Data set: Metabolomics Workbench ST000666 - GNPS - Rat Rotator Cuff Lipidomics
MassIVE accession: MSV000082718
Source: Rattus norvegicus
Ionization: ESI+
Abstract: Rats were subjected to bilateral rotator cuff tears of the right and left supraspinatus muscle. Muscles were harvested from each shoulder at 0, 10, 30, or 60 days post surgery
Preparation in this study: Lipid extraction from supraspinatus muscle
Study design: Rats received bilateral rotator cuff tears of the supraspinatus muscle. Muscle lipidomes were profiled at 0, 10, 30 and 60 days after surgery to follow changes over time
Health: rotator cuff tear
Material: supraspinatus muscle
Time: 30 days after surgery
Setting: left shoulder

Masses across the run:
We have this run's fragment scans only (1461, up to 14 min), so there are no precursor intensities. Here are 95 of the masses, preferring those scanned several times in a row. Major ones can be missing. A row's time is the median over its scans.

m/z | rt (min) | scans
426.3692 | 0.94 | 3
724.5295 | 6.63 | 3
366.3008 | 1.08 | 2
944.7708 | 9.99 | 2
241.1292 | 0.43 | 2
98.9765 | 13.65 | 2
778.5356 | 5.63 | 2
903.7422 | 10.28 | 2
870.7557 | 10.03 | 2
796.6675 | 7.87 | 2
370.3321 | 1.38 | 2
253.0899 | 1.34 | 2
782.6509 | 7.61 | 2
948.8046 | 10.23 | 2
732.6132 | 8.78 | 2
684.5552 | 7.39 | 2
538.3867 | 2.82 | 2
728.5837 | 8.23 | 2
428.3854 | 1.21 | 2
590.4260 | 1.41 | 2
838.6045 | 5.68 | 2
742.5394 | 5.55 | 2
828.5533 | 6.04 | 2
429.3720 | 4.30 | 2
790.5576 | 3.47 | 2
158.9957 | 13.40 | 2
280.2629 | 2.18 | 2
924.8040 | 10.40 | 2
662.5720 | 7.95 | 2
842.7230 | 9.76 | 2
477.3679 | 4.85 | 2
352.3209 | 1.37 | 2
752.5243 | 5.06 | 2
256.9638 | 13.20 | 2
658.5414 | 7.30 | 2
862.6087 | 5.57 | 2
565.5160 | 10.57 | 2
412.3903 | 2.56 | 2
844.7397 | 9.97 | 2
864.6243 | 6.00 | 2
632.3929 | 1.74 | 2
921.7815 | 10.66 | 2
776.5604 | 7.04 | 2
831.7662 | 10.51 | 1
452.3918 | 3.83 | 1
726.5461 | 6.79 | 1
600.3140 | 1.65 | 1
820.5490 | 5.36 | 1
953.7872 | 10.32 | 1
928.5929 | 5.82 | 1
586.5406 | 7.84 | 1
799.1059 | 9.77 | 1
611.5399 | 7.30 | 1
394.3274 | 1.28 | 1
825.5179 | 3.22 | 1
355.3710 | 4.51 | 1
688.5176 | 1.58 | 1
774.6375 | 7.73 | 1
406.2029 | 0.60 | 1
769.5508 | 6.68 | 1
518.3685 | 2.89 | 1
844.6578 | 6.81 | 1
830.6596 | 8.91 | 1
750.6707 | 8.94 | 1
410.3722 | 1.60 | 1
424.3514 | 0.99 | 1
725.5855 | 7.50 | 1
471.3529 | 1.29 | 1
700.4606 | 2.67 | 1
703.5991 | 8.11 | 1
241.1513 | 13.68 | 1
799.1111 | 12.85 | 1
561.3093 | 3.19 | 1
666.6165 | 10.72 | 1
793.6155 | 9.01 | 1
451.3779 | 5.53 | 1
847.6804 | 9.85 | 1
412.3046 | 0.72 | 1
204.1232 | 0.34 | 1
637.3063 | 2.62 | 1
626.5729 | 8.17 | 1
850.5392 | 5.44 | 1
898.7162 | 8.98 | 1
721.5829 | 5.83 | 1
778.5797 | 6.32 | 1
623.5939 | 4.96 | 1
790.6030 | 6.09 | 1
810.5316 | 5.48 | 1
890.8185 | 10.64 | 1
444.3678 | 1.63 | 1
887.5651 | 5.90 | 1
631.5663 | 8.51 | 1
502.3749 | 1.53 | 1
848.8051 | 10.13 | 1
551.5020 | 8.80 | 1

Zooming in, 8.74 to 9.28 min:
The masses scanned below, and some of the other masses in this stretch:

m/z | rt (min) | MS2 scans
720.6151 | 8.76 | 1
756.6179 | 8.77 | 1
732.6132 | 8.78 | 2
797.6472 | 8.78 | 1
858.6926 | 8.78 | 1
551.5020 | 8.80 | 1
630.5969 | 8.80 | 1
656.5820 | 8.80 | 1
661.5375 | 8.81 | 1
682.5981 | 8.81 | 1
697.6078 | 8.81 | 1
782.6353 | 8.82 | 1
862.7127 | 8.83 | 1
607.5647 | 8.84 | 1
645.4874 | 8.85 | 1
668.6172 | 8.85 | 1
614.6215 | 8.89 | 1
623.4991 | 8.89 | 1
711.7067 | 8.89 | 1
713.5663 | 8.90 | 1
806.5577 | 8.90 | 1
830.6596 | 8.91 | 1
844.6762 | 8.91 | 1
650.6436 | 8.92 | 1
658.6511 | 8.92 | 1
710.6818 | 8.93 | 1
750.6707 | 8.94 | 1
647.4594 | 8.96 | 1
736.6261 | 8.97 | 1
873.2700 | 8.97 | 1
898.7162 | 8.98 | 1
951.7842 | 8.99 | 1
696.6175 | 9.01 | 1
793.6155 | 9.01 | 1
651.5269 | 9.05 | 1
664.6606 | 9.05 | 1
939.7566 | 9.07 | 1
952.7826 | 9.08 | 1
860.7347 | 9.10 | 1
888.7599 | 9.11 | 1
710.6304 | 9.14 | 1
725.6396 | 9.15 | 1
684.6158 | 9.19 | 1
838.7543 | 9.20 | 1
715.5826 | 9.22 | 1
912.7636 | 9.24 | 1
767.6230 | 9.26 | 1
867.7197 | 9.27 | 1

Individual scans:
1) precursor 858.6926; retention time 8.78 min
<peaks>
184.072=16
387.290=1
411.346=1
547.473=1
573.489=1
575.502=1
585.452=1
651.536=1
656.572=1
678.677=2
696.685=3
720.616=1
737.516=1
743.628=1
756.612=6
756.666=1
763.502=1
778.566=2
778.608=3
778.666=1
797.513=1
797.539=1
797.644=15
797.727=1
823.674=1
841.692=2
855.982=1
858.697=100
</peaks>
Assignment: Lipid: PC 41:1 (C49H96NO8P, [M+H]+).
Peak formulas, by exact mass: 387.290 C25H39O3+; 411.346 C25H47O4+; 547.473 C35H63O4+; 575.502 C37H67O4+; 656.572 C39H79NO4P+; 678.677 C44H88NO3+; 696.685 C44H90NO4+; 778.608 C46H85NO6P+; 778.666 C44H93NO7P+; 797.644 C47H90O7P+; 858.697 C49H97NO8P+ (precursor)

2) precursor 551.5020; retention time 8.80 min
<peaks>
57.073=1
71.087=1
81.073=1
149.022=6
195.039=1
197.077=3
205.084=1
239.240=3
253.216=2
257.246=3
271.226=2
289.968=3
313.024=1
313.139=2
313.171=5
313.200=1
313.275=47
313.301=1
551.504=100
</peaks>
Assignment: Ranked ion formulas (unconfirmed): C35H67O4+ 0.16.

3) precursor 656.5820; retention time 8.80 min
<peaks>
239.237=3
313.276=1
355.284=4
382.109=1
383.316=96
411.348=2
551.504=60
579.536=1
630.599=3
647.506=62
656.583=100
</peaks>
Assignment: C39H78NO6+; most likely C39H74O6 as [M+NH4]+. No structure assigned.
Peak formulas, by exact mass: 355.284 C21H39O4+; 383.316 C23H43O4+; 551.504 C35H67O4+; 656.583 C39H78NO6+ (precursor)

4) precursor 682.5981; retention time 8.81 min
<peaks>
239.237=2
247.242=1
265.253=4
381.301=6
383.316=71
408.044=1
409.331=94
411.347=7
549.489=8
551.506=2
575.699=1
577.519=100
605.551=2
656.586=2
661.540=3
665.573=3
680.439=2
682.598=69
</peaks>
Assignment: Level 3: TG 38:1 | C41H76O6 | [M+NH4]+.
Peak formulas, by exact mass: 265.253 C18H33O+; 381.301 C23H41O4+; 383.316 C23H43O4+; 409.331 C25H45O4+; 411.347 C25H47O4+; 549.489 C35H65O4+; 577.519 C37H69O4+; 682.598 C41H80NO6+ (precursor)

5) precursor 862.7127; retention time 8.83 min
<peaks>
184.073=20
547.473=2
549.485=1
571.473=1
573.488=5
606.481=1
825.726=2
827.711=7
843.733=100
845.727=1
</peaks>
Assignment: Best ion formula, uncertain: C50H97NNaO8+. Another ion of the same compound would help confirm this. Much of the strong signal is not assigned to this ion.

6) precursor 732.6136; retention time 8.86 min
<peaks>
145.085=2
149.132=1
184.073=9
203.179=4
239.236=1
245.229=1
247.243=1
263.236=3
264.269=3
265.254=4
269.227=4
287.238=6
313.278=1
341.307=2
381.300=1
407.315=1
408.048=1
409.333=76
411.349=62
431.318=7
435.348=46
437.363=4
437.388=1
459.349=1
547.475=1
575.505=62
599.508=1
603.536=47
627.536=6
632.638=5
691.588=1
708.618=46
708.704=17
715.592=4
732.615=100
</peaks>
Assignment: Best ion formula, uncertain: C45H82NO6+.
Peak formulas, by exact mass: 203.179 C15H23+; 264.269 C18H34N+; 269.227 C20H29+; 287.238 C20H31O+; 409.333 C25H45O4+; 411.349 C25H47O4+; 431.318 C27H43O4+; 435.348 C27H47O4+; 437.363 C27H49O4+; 575.505 C37H67O4+; 603.536 C39H71O4+; 627.536 C41H71O4+; 632.638 C42H82NO2+; 715.592 C45H79O6+; 732.615 C45H82NO6+ (precursor)

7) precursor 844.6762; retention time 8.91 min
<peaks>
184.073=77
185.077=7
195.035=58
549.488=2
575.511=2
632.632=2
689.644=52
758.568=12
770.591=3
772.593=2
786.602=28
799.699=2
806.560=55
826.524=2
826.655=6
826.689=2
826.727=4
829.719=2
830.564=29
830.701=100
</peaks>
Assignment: Fragments are those of a phosphatidylcholine. Mass fits PC 40:1, C48H94NO8P, as [M+H]+.
Peak formulas, by exact mass: 184.073 C5H15NO4P+; 689.644 C45H85O4+; 758.568 C42H81NO8P+; 786.602 C44H85NO8P+

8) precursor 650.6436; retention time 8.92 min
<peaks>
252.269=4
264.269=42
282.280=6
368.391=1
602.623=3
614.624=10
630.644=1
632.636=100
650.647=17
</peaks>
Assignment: [M+H]+ of Cer 18:1;O2/24:0, C42H83NO3 (rule-based lipid annotation).
Peak formulas, by exact mass: 252.269 C17H34N+; 264.269 C18H34N+; 282.280 C18H36NO+; 614.624 C42H80NO+; 632.636 C42H82NO2+; 650.647 C42H84NO3+ (precursor)

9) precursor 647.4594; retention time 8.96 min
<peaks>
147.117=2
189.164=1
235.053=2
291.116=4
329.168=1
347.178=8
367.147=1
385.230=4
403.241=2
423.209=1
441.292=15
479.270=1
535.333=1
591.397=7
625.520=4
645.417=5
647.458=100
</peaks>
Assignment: C42H64O3P+; most likely C42H63O3P as [M+H]+. No structure assigned.
Peak formulas, by exact mass: 147.117 C11H15+; 189.164 C14H21+; 235.053 C12H12O3P+; 403.241 C24H36O3P+; 423.209 C26H32O3P+; 479.270 C30H40O3P+; 535.333 C34H48O3P+; 591.397 C38H56O3P+; 647.458 C42H64O3P+ (precursor)
Ranked candidates for C42H63O3P [M+H]+: 0.40 Irgafos 168, CC(C)(C)c1ccc(OP(Oc2ccc(C(C)(C)C)cc2C(C)(C)C)Oc2ccc(C(C)(C)C)cc2C(C)(C)C)c(C(C)(C)C)c1; 0.03 tris(3,5-ditert-butylphenyl) phosphite, CC(C)(C)c1cc(OP(Oc2cc(C(C)(C)C)cc(C(C)(C)C)c2)Oc2cc(C(C)(C)C)cc(C(C)(C)C)c2)cc(C(C)(C)C)c1; 0.57 not listed

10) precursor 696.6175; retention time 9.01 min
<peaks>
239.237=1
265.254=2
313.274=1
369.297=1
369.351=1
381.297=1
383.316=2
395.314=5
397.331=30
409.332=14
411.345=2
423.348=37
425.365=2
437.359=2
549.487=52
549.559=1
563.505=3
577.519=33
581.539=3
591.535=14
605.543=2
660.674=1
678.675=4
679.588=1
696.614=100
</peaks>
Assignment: [M+NH4]+ of TG 39:1, C42H78O6 (rule-based lipid annotation). Only the total of carbons and double bonds is known.
Peak formulas, by exact mass: 383.316 C23H43O4+; 397.331 C24H45O4+; 409.332 C25H45O4+; 423.348 C26H47O4+; 549.487 C35H65O4+; 563.505 C36H67O4+; 577.519 C37H69O4+; 591.535 C38H71O4+; 696.614 C42H82NO6+ (precursor)

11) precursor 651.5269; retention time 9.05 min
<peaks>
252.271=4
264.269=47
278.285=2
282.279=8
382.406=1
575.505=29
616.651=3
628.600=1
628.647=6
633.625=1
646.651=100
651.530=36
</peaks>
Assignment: Likely inorganic or metal-containing ion.

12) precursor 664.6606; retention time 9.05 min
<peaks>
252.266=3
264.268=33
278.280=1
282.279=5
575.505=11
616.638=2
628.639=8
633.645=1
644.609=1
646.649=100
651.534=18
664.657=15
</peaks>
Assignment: The fragments point to ceramide: Cer 18:1;O2/25:0, C43H85NO3, [M+H]+. Double-bond positions are not determined.
Peak formulas, by exact mass: 264.268 C18H34N+; 282.279 C18H36NO+; 628.639 C43H82NO+; 646.649 C43H84NO2+; 664.657 C43H86NO3+ (precursor)

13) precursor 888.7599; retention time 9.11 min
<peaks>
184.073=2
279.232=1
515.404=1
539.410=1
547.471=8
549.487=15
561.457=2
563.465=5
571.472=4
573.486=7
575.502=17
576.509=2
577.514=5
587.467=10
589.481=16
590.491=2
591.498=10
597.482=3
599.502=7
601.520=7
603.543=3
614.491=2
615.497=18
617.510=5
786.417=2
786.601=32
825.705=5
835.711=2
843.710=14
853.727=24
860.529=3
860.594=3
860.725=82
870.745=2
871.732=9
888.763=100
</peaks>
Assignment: Best ion formula, uncertain: C53H103NNaO7+. Another ion of the same compound would help confirm this.

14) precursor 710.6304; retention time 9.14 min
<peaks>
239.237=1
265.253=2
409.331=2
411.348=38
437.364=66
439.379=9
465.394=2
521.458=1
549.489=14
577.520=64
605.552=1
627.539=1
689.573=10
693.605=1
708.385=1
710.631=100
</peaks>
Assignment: triacylglycerol; TG 40:1; C43H80O6; [M+NH4]+.
Peak formulas, by exact mass: 411.348 C25H47O4+; 437.364 C27H49O4+; 439.379 C27H51O4+; 549.489 C35H65O4+; 577.520 C37H69O4+; 710.631 C43H84NO6+ (precursor)

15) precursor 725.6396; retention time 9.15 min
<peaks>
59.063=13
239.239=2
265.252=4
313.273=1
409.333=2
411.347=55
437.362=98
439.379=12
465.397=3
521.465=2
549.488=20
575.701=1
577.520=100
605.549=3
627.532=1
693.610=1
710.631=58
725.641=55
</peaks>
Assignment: The ion is C43H85N2O6+. Another ion of the same compound would help confirm this.
Peak formulas, by exact mass: 411.347 C25H47O4+; 437.362 C27H49O4+; 439.379 C27H51O4+; 549.488 C35H65O4+; 577.520 C37H69O4+; 725.641 C43H85N2O6+ (precursor)

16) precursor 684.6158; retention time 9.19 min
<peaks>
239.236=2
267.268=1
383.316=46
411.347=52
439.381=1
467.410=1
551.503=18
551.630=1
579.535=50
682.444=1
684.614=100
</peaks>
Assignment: Lipid: TG 38:0 (C41H78O6, [M+NH4]+).
Peak formulas, by exact mass: 383.316 C23H43O4+; 411.347 C25H47O4+; 551.503 C35H67O4+; 579.535 C37H71O4+; 684.614 C41H82NO6+ (precursor)

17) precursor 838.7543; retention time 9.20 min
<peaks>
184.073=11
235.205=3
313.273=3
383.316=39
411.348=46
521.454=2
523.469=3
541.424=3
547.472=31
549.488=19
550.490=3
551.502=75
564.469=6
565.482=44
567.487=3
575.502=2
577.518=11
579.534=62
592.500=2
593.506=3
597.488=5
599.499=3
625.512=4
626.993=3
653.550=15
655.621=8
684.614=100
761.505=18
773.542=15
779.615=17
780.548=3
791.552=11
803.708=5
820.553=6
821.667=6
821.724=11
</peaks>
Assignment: Best ion formula, uncertain: C51H100NO7+. This scan alone may not settle the call.
Peak formulas, by exact mass: 383.316 C23H43O4+; 411.348 C25H47O4+; 549.488 C35H65O4+; 551.502 C35H67O4+; 565.482 C35H65O5+; 577.518 C37H69O4+; 579.534 C37H71O4+; 655.621 C41H83O5+; 684.614 C41H82NO6+; 821.724 C51H97O7+

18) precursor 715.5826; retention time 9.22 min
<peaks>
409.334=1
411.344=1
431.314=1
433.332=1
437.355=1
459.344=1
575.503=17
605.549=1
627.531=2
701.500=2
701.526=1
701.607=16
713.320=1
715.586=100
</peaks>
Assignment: C43H80NaO6+; most likely C43H80O6 as [M+Na]+. No structure assigned. Class: Glycerolipids. This scan alone may not settle the call.
Peak formulas, by exact mass: 409.334 C25H45O4+; 411.344 C23H48NaO4+; 431.314 C25H44NaO4+; 627.531 C39H72NaO4+; 715.586 C43H80NaO6+ (precursor)

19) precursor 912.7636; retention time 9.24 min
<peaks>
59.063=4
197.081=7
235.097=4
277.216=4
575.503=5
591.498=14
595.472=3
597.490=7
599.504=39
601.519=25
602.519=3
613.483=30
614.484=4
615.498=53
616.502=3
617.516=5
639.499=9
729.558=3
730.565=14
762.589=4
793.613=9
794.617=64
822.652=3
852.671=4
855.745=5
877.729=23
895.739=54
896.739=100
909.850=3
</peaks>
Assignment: Best ion formula, uncertain: C57H102NO7+. Class: Glycerolipids. This scan alone may not settle the call.
Peak formulas, by exact mass: 197.081 C10H13O4+; 235.097 C13H15O4+; 277.216 C18H29O2+; 575.503 C37H67O4+; 591.498 C37H67O5+; 597.490 C39H65O4+; 599.504 C39H67O4+; 601.519 C39H69O4+; 613.483 C39H65O5+; 615.498 C39H67O5+; 617.516 C39H69O5+; 639.499 C41H67O5+; 730.565 C44H76NO7+; 855.745 C55H99O6+; 877.729 C57H97O6+; 895.739 C57H99O7+; 896.739 C56H98NO7+

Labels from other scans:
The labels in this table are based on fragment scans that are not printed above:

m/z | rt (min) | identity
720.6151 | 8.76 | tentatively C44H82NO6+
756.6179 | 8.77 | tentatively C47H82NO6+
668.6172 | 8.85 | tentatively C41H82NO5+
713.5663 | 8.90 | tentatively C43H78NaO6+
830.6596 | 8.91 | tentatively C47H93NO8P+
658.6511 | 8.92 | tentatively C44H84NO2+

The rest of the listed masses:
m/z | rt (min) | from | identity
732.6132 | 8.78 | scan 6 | tentatively C45H82NO6+
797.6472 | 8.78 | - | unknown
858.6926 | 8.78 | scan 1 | PC 41:1, C49H96NO8P [M+H]+
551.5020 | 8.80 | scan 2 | unknown
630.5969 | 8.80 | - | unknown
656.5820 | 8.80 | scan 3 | probably C39H74O6 [M+NH4]+
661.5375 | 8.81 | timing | probably [M+Na]+ of the molecule that gives 656.5820 (C39H74O6)
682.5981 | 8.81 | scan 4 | TG 38:1, C41H76O6 [M+NH4]+
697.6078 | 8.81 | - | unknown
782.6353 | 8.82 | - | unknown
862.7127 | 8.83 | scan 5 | tentatively C50H97NNaO8+ (the spectrum may be mixed)
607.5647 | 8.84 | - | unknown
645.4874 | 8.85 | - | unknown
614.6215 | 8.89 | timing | probably [M+H-2H2O]+ of the molecule that gives 650.6436 (Cer 18:1;O2/24:0)
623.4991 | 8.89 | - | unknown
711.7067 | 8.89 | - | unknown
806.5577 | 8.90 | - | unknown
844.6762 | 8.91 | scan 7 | PC 40:1, C48H94NO8P [M+H]+
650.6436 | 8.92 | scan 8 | Cer 18:1;O2/24:0, C42H83NO3 [M+H]+
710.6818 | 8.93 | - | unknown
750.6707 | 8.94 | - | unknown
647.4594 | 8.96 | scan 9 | probably C42H63O3P [M+H]+
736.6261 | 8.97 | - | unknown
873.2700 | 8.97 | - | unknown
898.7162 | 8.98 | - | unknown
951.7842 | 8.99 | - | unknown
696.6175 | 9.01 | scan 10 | TG 39:1, C42H78O6 [M+NH4]+
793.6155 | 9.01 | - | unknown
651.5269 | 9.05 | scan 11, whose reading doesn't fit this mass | unknown
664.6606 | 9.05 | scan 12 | Cer 18:1;O2/25:0, C43H85NO3 [M+H]+
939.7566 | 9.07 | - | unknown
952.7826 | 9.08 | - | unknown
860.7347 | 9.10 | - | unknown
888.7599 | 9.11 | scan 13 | tentatively C53H103NNaO7+
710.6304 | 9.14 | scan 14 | TG 40:1, C43H80O6 [M+NH4]+
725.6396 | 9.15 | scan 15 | probably C43H85N2O6+
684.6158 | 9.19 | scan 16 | TG 38:0, C41H78O6 [M+NH4]+
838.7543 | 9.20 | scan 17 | tentatively C51H100NO7+
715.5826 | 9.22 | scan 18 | probably C43H80O6 [M+Na]+
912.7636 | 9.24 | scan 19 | tentatively C57H102NO7+
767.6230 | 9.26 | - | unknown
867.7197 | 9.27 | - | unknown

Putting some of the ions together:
- At 8.80 min, 2 masses probably come from one molecule, C39H74O6: 656.5820 [M+NH4]+ and 661.5375 [M+Na]+.
- At 8.92 min, 2 masses probably come from one molecule, Cer 18:1;O2/24:0 (C42H83NO3): 650.6436 [M+H]+ and 614.6215 [M+H-2H2O]+.